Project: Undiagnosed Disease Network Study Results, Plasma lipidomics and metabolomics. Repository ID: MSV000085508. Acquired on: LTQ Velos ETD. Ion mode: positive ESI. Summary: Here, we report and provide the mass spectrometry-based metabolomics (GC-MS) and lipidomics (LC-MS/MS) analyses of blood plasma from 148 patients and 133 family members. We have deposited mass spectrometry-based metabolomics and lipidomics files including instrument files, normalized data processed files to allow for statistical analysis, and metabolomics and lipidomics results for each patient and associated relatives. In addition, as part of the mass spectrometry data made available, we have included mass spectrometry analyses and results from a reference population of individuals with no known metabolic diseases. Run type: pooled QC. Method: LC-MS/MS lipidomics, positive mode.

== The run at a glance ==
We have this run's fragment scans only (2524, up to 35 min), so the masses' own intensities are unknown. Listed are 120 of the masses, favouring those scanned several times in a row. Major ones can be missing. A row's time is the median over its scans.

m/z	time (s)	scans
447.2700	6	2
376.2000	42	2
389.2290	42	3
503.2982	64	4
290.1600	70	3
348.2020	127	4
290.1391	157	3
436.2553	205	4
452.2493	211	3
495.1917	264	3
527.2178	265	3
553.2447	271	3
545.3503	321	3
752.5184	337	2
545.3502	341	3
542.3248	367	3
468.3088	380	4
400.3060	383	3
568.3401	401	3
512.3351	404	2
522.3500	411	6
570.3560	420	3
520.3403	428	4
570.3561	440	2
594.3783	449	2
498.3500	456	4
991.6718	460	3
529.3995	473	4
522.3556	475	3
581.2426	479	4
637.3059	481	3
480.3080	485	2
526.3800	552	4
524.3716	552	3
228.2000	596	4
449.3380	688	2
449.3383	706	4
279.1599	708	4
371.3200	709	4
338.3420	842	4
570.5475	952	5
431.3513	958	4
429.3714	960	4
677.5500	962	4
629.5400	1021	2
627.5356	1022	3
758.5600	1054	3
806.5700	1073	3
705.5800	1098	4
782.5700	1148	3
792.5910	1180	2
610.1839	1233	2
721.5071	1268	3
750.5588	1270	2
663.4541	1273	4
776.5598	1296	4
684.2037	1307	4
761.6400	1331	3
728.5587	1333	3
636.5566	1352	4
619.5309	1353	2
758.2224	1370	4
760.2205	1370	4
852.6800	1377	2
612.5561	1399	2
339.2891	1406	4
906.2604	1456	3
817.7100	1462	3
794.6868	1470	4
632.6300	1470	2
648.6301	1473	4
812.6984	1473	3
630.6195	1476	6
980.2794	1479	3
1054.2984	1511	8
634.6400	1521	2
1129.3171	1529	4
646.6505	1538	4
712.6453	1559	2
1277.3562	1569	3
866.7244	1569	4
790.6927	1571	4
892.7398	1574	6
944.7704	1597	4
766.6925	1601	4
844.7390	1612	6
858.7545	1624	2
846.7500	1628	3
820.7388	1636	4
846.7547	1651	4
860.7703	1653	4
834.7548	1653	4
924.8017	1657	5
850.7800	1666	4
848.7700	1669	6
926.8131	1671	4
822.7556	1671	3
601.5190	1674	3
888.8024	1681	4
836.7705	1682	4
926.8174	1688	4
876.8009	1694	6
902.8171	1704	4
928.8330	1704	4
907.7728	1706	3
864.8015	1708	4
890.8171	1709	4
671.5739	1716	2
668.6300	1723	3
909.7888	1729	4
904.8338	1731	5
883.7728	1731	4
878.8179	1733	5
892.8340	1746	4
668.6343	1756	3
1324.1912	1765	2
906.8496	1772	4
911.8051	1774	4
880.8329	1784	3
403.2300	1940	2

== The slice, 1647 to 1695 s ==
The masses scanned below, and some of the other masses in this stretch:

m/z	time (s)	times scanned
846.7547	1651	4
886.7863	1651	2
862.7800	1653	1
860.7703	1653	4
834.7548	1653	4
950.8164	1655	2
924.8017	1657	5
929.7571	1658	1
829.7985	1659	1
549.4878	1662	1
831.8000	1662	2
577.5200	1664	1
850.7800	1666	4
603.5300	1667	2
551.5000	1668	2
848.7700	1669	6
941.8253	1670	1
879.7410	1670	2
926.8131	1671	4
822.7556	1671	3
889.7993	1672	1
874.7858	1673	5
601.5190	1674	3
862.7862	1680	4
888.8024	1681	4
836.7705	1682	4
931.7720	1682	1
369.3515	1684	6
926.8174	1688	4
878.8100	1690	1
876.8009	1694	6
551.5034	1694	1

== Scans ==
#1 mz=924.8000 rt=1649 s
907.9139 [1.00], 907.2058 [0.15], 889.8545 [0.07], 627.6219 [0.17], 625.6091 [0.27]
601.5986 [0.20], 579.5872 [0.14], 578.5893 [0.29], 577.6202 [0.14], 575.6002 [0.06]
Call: The ion is C59H106NO6+. A better scan would help confirm this.

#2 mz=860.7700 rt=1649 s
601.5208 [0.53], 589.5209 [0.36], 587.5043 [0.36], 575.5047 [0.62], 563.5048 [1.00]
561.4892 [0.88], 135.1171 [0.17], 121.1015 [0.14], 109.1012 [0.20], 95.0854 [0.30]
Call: Level 3: TG 51:3 | C54H98O6 | [M+NH4]+. Only the total of carbons and double bonds is known.
Assigned peaks:
95.0854 C7H11+
109.1012 C8H13+
121.1015 C9H13+
135.1171 C10H15+
561.4892 C36H65O4+
563.5048 C36H67O4+
575.5047 C37H67O4+
587.5043 C38H67O4+
589.5209 C38H69O4+
601.5208 C39H69O4+

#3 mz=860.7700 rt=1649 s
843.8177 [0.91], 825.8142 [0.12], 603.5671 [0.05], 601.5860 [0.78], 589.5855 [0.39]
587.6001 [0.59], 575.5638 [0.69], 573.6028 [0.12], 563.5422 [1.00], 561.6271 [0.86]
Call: The ion is C54H102NO6+. A better scan would help confirm this.

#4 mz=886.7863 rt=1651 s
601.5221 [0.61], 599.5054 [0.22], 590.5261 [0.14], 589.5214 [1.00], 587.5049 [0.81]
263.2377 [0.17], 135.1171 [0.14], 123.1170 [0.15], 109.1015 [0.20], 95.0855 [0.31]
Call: Level 3: TG 53:4 | C56H100O6 | [M+NH4]+. Sum composition; the individual chains are not resolved.
Assigned peaks:
95.0855 C7H11+
109.1015 C8H13+
123.1170 C9H15+
135.1171 C10H15+
263.2377 C18H31O+
587.5049 C38H67O4+
589.5214 C38H69O4+
599.5054 C39H67O4+
601.5221 C39H69O4+

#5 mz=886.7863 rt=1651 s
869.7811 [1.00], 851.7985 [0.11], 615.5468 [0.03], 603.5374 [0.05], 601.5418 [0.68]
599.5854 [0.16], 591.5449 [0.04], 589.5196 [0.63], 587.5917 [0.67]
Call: Tentative composition C56H104NO6+.
Assigned peaks:
589.5196 C38H69O4+
601.5418 C36H73O6+
603.5374 C39H71O4+
869.7811 C56H103NO5+•

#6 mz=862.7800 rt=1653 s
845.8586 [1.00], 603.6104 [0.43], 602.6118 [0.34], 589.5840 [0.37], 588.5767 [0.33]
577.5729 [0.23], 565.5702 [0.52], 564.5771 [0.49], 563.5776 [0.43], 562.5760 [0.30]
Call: Tentative composition C54H102NO6+. What was isolated is the M+2 isotope of that ion.

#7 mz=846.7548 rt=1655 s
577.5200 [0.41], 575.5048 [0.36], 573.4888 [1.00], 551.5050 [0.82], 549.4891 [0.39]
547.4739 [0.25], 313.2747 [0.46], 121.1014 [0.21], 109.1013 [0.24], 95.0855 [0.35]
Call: triacylglycerol; TG 50:3; C53H96O6; [M+NH4]+.
Assigned peaks:
95.0855 C7H11+
109.1013 C8H13+
121.1014 C9H13+
313.2747 C19H37O3+
547.4739 C35H63O4+
549.4891 C35H65O4+
551.5050 C35H67O4+
573.4888 C37H65O4+
575.5048 C37H67O4+
577.5200 C37H69O4+

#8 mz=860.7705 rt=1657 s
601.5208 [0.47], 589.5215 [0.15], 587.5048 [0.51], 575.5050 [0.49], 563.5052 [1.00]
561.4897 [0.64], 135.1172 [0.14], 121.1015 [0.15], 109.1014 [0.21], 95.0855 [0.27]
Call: Level 3: TG 51:3 | C54H98O6 | [M+NH4]+. Sum composition; the individual chains are not resolved.
Assigned peaks:
95.0855 C7H11+
109.1014 C8H13+
121.1015 C9H13+
135.1172 C10H15+
561.4897 C36H65O4+
563.5052 C36H67O4+
575.5050 C37H67O4+
587.5048 C38H67O4+
589.5215 C38H69O4+
601.5208 C39H69O4+

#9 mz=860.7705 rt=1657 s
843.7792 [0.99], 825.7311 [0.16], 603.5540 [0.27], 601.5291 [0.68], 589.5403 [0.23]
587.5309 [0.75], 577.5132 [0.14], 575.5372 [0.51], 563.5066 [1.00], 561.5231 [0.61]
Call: The ion is C54H102NO6+. Class: Glycerolipids.
Assigned peaks:
561.5231 C37H69O3+
563.5066 C36H67O4+
575.5372 C38H71O3+
587.5309 C38H69NO3+•
589.5403 C35H73O6+
603.5540 C36H75O6+
825.7311 C54H97O5+

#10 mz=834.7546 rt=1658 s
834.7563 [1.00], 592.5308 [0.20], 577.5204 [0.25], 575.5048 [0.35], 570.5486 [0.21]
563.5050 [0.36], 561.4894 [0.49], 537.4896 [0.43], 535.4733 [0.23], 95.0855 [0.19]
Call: The ion is C52H100NO6+. Class: Glycerolipids.
Assigned peaks:
95.0855 C7H11+
535.4733 C34H63O4+
537.4896 C34H65O4+
561.4894 C36H65O4+
563.5050 C36H67O4+
570.5486 C35H72NO4+
575.5048 C37H67O4+
577.5204 C37H69O4+
592.5308 C37H70NO4+
834.7563 precursor

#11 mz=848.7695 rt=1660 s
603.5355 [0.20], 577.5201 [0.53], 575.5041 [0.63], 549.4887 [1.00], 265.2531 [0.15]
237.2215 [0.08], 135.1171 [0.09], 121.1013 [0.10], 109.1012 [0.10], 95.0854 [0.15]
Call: Level 3: TG 50:2 | C53H98O6 | [M+NH4]+.
Assigned peaks:
95.0854 C7H11+
109.1012 C8H13+
121.1013 C9H13+
135.1171 C10H15+
237.2215 C16H29O+
265.2531 C18H33O+
549.4887 C35H65O4+
575.5041 C37H67O4+
577.5201 C37H69O4+
603.5355 C39H71O4+

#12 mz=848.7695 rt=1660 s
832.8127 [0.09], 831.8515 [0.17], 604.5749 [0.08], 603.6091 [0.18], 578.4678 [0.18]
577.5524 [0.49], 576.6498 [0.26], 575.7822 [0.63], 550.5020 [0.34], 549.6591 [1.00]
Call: Tentative composition C53H102NO6+. A better scan would help confirm this.

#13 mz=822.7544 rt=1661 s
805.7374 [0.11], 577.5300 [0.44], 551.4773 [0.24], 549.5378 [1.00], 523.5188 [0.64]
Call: The ion is C51H100NO6+. A better scan would help confirm this.

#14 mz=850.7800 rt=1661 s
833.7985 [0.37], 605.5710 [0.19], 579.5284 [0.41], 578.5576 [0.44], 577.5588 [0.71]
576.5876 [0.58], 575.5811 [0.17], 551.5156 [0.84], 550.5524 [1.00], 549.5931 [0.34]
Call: Tentative composition C53H102NO6+. What was isolated is the M+2 isotope of that ion.

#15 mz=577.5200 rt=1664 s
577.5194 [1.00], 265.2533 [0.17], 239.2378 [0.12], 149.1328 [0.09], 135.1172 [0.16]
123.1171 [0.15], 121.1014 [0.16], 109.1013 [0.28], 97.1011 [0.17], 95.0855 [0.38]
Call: The ion is C37H69O4+. Class: Glycerolipids.
Assigned peaks:
95.0855 C7H11+
97.1011 C7H13+
109.1013 C8H13+
121.1014 C9H13+
123.1171 C9H15+
135.1172 C10H15+
149.1328 C11H17+
239.2378 C16H31O+
265.2533 C18H33O+
577.5194 precursor

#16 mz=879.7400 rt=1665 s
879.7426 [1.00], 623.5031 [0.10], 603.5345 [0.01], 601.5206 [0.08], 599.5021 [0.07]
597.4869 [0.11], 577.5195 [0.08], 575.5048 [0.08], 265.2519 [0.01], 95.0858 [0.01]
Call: Ion C55H100NaO6+, likely [M+Na]+ of C55H100O6; structure open. Class: Glycerolipids.
Assigned peaks:
95.0858 C7H11+
623.5031 C39H68NaO4+
879.7426 precursor

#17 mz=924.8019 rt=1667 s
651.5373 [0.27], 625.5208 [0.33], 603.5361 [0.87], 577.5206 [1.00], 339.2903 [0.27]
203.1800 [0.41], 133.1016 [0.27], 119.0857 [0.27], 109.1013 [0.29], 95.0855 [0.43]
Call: Level 3: TG 56:6 | C59H102O6 | [M+NH4]+. Sum composition; the individual chains are not resolved.
Assigned peaks:
95.0855 C7H11+
109.1013 C8H13+
119.0857 C9H11+
133.1016 C10H13+
203.1800 C15H23+
339.2903 C21H39O3+
577.5206 C37H69O4+
603.5361 C39H71O4+
625.5208 C41H69O4+
651.5373 C43H71O4+

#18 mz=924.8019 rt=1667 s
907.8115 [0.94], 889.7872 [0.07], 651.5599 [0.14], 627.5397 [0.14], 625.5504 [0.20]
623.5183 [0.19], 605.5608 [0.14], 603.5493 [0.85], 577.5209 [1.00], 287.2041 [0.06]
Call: Ion C59H106NO6+, likely [M+NH4]+ of C59H102O6; structure open. Class: Glycerolipids.
Assigned peaks:
577.5209 C37H69O4+
603.5493 C43H71O+

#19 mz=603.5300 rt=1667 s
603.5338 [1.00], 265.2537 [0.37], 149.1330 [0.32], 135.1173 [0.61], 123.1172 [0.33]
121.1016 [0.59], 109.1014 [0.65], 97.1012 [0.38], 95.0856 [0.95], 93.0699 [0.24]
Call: Candidate ion formulas, none certain: C34H71N2O6+ 0.58. If C34H71N2O6+: fragment formulas: 265.2537 C18H33O+, 149.1330 C11H17+, 135.1173 C10H15+, 123.1172 C9H15+, 121.1016 C9H13+, 109.1014 C8H13+, 97.1012 C7H13+, 95.0856 C7H11+, 93.0699 C7H9+.

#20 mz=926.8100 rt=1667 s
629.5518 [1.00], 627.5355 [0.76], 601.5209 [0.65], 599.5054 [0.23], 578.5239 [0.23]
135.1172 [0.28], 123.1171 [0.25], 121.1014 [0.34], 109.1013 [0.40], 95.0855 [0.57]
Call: Tentative composition C59H108NO6+.
Assigned peaks:
95.0855 C7H11+
109.1013 C8H13+
121.1014 C9H13+
123.1171 C9H15+
135.1172 C10H15+
599.5054 C39H67O4+
601.5209 C39H69O4+
627.5355 C41H71O4+
629.5518 C41H73O4+

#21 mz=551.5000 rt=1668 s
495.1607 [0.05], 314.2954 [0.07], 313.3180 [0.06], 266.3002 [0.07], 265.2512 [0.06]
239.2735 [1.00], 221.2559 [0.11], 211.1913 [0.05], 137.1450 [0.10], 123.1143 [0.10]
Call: The ion is C35H67O4+. Class: Glycerolipids. A better scan would help confirm this.
Assigned peaks:
239.2735 C17H35+

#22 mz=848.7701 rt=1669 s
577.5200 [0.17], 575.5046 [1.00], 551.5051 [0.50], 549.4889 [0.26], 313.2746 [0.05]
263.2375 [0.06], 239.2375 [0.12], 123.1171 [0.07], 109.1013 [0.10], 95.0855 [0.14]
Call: Lipid: TG 50:2 (C53H98O6, [M+NH4]+). Sum composition; the individual chains are not resolved.
Assigned peaks:
95.0855 C7H11+
109.1013 C8H13+
123.1171 C9H15+
239.2375 C16H31O+
263.2375 C18H31O+
313.2746 C19H37O3+
549.4889 C35H65O4+
551.5051 C35H67O4+
575.5046 C37H67O4+
577.5200 C37H69O4+

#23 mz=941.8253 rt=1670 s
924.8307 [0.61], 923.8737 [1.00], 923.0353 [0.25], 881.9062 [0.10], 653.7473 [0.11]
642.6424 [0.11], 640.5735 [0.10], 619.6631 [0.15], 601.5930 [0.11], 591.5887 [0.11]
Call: The ion is C59H109N2O6+. This ion alone may not settle the call.

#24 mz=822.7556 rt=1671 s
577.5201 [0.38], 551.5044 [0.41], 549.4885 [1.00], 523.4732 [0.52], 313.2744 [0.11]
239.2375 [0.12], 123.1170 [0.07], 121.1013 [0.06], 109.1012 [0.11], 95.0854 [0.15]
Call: triacylglycerol; TG 48:1; C51H96O6; [M+NH4]+. Sum composition; the individual chains are not resolved.
Assigned peaks:
95.0854 C7H11+
109.1012 C8H13+
121.1013 C9H13+
123.1170 C9H15+
239.2375 C16H31O+
313.2744 C19H37O3+
523.4732 C33H63O4+
549.4885 C35H65O4+
551.5044 C35H67O4+
577.5201 C37H69O4+

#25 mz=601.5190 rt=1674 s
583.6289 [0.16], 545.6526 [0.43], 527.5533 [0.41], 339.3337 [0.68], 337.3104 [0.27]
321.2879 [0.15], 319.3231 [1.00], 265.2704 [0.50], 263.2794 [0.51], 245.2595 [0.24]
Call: Tentative composition C39H69O4+.

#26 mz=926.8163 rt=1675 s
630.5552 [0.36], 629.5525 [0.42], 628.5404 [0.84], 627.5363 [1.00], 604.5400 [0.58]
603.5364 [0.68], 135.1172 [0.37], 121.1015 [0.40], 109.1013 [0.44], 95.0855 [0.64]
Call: triacylglycerol; TG 56:5; C59H104O6; [M+NH4]+. Sum composition; the individual chains are not resolved.
Assigned peaks:
95.0855 C7H11+
109.1013 C8H13+
121.1015 C9H13+
135.1172 C10H15+
603.5364 C39H71O4+
604.5400 C39H72O4+•
627.5363 C41H71O4+
628.5404 C41H72O4+•
629.5525 C41H73O4+

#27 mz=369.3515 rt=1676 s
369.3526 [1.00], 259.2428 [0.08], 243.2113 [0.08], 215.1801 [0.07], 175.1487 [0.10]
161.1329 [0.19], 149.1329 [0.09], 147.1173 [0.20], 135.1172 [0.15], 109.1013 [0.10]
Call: The ion is C27H45+. Class: Steroids and steroid derivatives.
Assigned peaks:
109.1013 C8H13+
135.1172 C10H15+
147.1173 C11H15+
149.1329 C11H17+
161.1329 C12H17+
175.1487 C13H19+
215.1801 C16H23+
243.2113 C18H27+
259.2428 C19H31+
369.3526 precursor

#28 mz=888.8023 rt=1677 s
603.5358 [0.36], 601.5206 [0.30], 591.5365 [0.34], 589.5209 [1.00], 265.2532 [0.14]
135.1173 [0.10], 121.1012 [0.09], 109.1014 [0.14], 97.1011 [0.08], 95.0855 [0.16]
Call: Lipid: TG 53:3 (C56H102O6, [M+NH4]+).
Assigned peaks:
95.0855 C7H11+
97.1011 C7H13+
109.1014 C8H13+
121.1012 C9H13+
135.1173 C10H15+
265.2532 C18H33O+
589.5209 C38H69O4+
591.5365 C38H71O4+
601.5206 C39H69O4+
603.5358 C39H71O4+

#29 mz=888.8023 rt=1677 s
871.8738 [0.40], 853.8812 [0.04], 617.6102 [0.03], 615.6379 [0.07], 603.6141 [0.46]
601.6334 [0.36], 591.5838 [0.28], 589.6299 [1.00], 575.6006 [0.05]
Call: The ion is C56H106NO6+. A better scan would help confirm this.

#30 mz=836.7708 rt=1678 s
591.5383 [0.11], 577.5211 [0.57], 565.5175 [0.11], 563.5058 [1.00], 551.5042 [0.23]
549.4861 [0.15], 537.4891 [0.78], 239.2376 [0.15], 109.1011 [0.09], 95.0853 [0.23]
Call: Lipid: TG 49:1 (C52H98O6, [M+NH4]+). Only the total of carbons and double bonds is known.
Assigned peaks:
95.0853 C7H11+
109.1011 C8H13+
239.2376 C16H31O+
537.4891 C34H65O4+
549.4861 C35H65O4+
551.5042 C35H67O4+
563.5058 C36H67O4+
565.5175 C36H69O4+
577.5211 C37H69O4+
591.5383 C38H71O4+

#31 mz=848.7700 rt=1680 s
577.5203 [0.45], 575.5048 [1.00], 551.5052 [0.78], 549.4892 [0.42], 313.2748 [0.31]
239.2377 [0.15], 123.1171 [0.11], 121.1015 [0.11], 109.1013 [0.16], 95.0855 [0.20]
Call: Level 3: TG 50:2 | C53H98O6 | [M+NH4]+. Sum composition; the individual chains are not resolved.
Assigned peaks:
95.0855 C7H11+
109.1013 C8H13+
121.1015 C9H13+
123.1171 C9H15+
239.2377 C16H31O+
313.2748 C19H37O3+
549.4892 C35H65O4+
551.5052 C35H67O4+
575.5048 C37H67O4+
577.5203 C37H69O4+

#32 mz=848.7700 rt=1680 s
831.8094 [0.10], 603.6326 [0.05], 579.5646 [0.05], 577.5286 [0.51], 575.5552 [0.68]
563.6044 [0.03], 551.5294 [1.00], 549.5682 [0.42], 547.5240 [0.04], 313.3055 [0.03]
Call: The ion is C53H102NO6+. A better scan would help confirm this.

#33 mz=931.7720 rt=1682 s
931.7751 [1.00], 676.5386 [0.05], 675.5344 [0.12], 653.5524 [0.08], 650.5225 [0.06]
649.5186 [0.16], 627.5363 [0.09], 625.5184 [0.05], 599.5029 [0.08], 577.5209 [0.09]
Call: Ion C59H104NaO6+, likely [M+Na]+ of C59H104O6; structure open. Class: Glycerolipids.
Assigned peaks:
675.5344 C43H72NaO4+
931.7751 precursor

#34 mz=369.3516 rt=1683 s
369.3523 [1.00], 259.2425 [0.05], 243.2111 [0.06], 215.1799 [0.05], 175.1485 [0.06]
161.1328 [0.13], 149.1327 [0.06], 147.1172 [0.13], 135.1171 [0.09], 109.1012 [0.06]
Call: The ion is C27H45+. Class: Steroids and steroid derivatives.
Assigned peaks:
109.1012 C8H13+
135.1171 C10H15+
147.1172 C11H15+
149.1327 C11H17+
161.1328 C12H17+
175.1485 C13H19+
215.1799 C16H23+
243.2111 C18H27+
259.2425 C19H31+
369.3523 precursor

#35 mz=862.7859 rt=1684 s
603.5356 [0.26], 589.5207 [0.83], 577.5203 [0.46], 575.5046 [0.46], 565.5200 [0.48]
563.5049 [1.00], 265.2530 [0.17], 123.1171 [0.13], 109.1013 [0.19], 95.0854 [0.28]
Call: Level 3: TG 51:2 | C54H100O6 | [M+NH4]+. Only the total of carbons and double bonds is known.
Assigned peaks:
95.0854 C7H11+
109.1013 C8H13+
123.1171 C9H15+
265.2530 C18H33O+
563.5049 C36H67O4+
565.5200 C36H69O4+
575.5046 C37H67O4+
577.5203 C37H69O4+
589.5207 C38H69O4+
603.5356 C39H71O4+

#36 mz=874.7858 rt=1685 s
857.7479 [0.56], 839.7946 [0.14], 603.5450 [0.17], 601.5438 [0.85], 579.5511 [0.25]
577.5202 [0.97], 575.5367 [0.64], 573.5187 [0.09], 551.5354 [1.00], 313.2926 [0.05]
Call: This mass peaks at the same time as that of scan 16, and together they fit one molecule, C55H100O6, as [M+Na]+ there and [M+NH4]+ here. The ion is then C55H104NO6+.

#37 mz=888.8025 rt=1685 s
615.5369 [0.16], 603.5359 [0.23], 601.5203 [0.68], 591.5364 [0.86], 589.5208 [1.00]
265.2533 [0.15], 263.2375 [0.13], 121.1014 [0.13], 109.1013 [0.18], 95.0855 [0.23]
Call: triacylglycerol; TG 53:3; C56H102O6; [M+NH4]+. Only the total of carbons and double bonds is known.
Assigned peaks:
95.0855 C7H11+
109.1013 C8H13+
121.1014 C9H13+
263.2375 C18H31O+
265.2533 C18H33O+
589.5208 C38H69O4+
591.5364 C38H71O4+
601.5203 C39H69O4+
603.5359 C39H71O4+
615.5369 C40H71O4+

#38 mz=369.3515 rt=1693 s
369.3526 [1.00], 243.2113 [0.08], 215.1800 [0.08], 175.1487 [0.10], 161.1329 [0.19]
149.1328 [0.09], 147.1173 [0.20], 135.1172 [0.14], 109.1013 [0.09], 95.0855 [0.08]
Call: The ion is C27H45+. Class: Steroids and steroid derivatives.
Assigned peaks:
95.0855 C7H11+
109.1013 C8H13+
135.1172 C10H15+
147.1173 C11H15+
149.1328 C11H17+
161.1329 C12H17+
175.1487 C13H19+
215.1800 C16H23+
243.2113 C18H27+
369.3526 precursor

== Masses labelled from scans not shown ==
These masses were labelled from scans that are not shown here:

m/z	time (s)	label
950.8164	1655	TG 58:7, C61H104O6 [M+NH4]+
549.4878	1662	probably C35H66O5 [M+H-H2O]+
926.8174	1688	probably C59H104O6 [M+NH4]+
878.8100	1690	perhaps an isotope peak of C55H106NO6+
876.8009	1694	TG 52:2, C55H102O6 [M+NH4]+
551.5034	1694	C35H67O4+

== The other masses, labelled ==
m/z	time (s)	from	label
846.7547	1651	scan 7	TG 50:3, C53H96O6 [M+NH4]+
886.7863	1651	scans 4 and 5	TG 53:4, C56H100O6 [M+NH4]+
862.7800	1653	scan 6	perhaps an isotope peak of C54H102NO6+
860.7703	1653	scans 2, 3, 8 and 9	TG 51:3, C54H98O6 [M+NH4]+
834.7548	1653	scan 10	C52H100NO6+
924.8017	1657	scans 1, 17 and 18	TG 56:6, C59H102O6 [M+NH4]+
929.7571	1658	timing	probably [M+Na]+ of the molecule that gives 924.8017 (TG 56:6)
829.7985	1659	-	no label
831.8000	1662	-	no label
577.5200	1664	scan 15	C37H69O4+
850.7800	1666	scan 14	perhaps an isotope peak of C53H102NO6+
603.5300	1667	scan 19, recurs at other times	no label (perhaps background, or a peak's tail)
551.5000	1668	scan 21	probably C35H67O4+
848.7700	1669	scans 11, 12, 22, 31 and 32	TG 50:2, C53H98O6 [M+NH4]+
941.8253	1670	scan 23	probably C59H109N2O6+
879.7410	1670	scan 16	probably C55H100O6 [M+Na]+
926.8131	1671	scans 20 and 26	TG 56:5, C59H104O6 [M+NH4]+
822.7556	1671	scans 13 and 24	TG 48:1, C51H96O6 [M+NH4]+
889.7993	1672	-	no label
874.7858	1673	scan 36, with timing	probably [M+NH4]+ of the molecule that gives 879.7410 (C55H100O6)
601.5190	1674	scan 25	tentatively C39H69O4+
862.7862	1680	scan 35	TG 51:2, C54H100O6 [M+NH4]+
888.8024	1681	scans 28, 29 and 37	TG 53:3, C56H102O6 [M+NH4]+
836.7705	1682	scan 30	TG 49:1, C52H98O6 [M+NH4]+
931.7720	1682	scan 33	probably C59H104O6 [M+Na]+
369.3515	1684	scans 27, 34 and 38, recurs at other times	C27H45+ (perhaps background, or a peak's tail)

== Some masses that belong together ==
- At 1657 s, 2 masses probably come from one molecule, TG 56:6 (C59H102O6): 924.8017 [M+NH4]+ and 929.7571 [M+Na]+.
- At 1670 s, 2 masses probably come from one molecule, C55H100O6: 879.7410 [M+Na]+ and 874.7858 [M+NH4]+.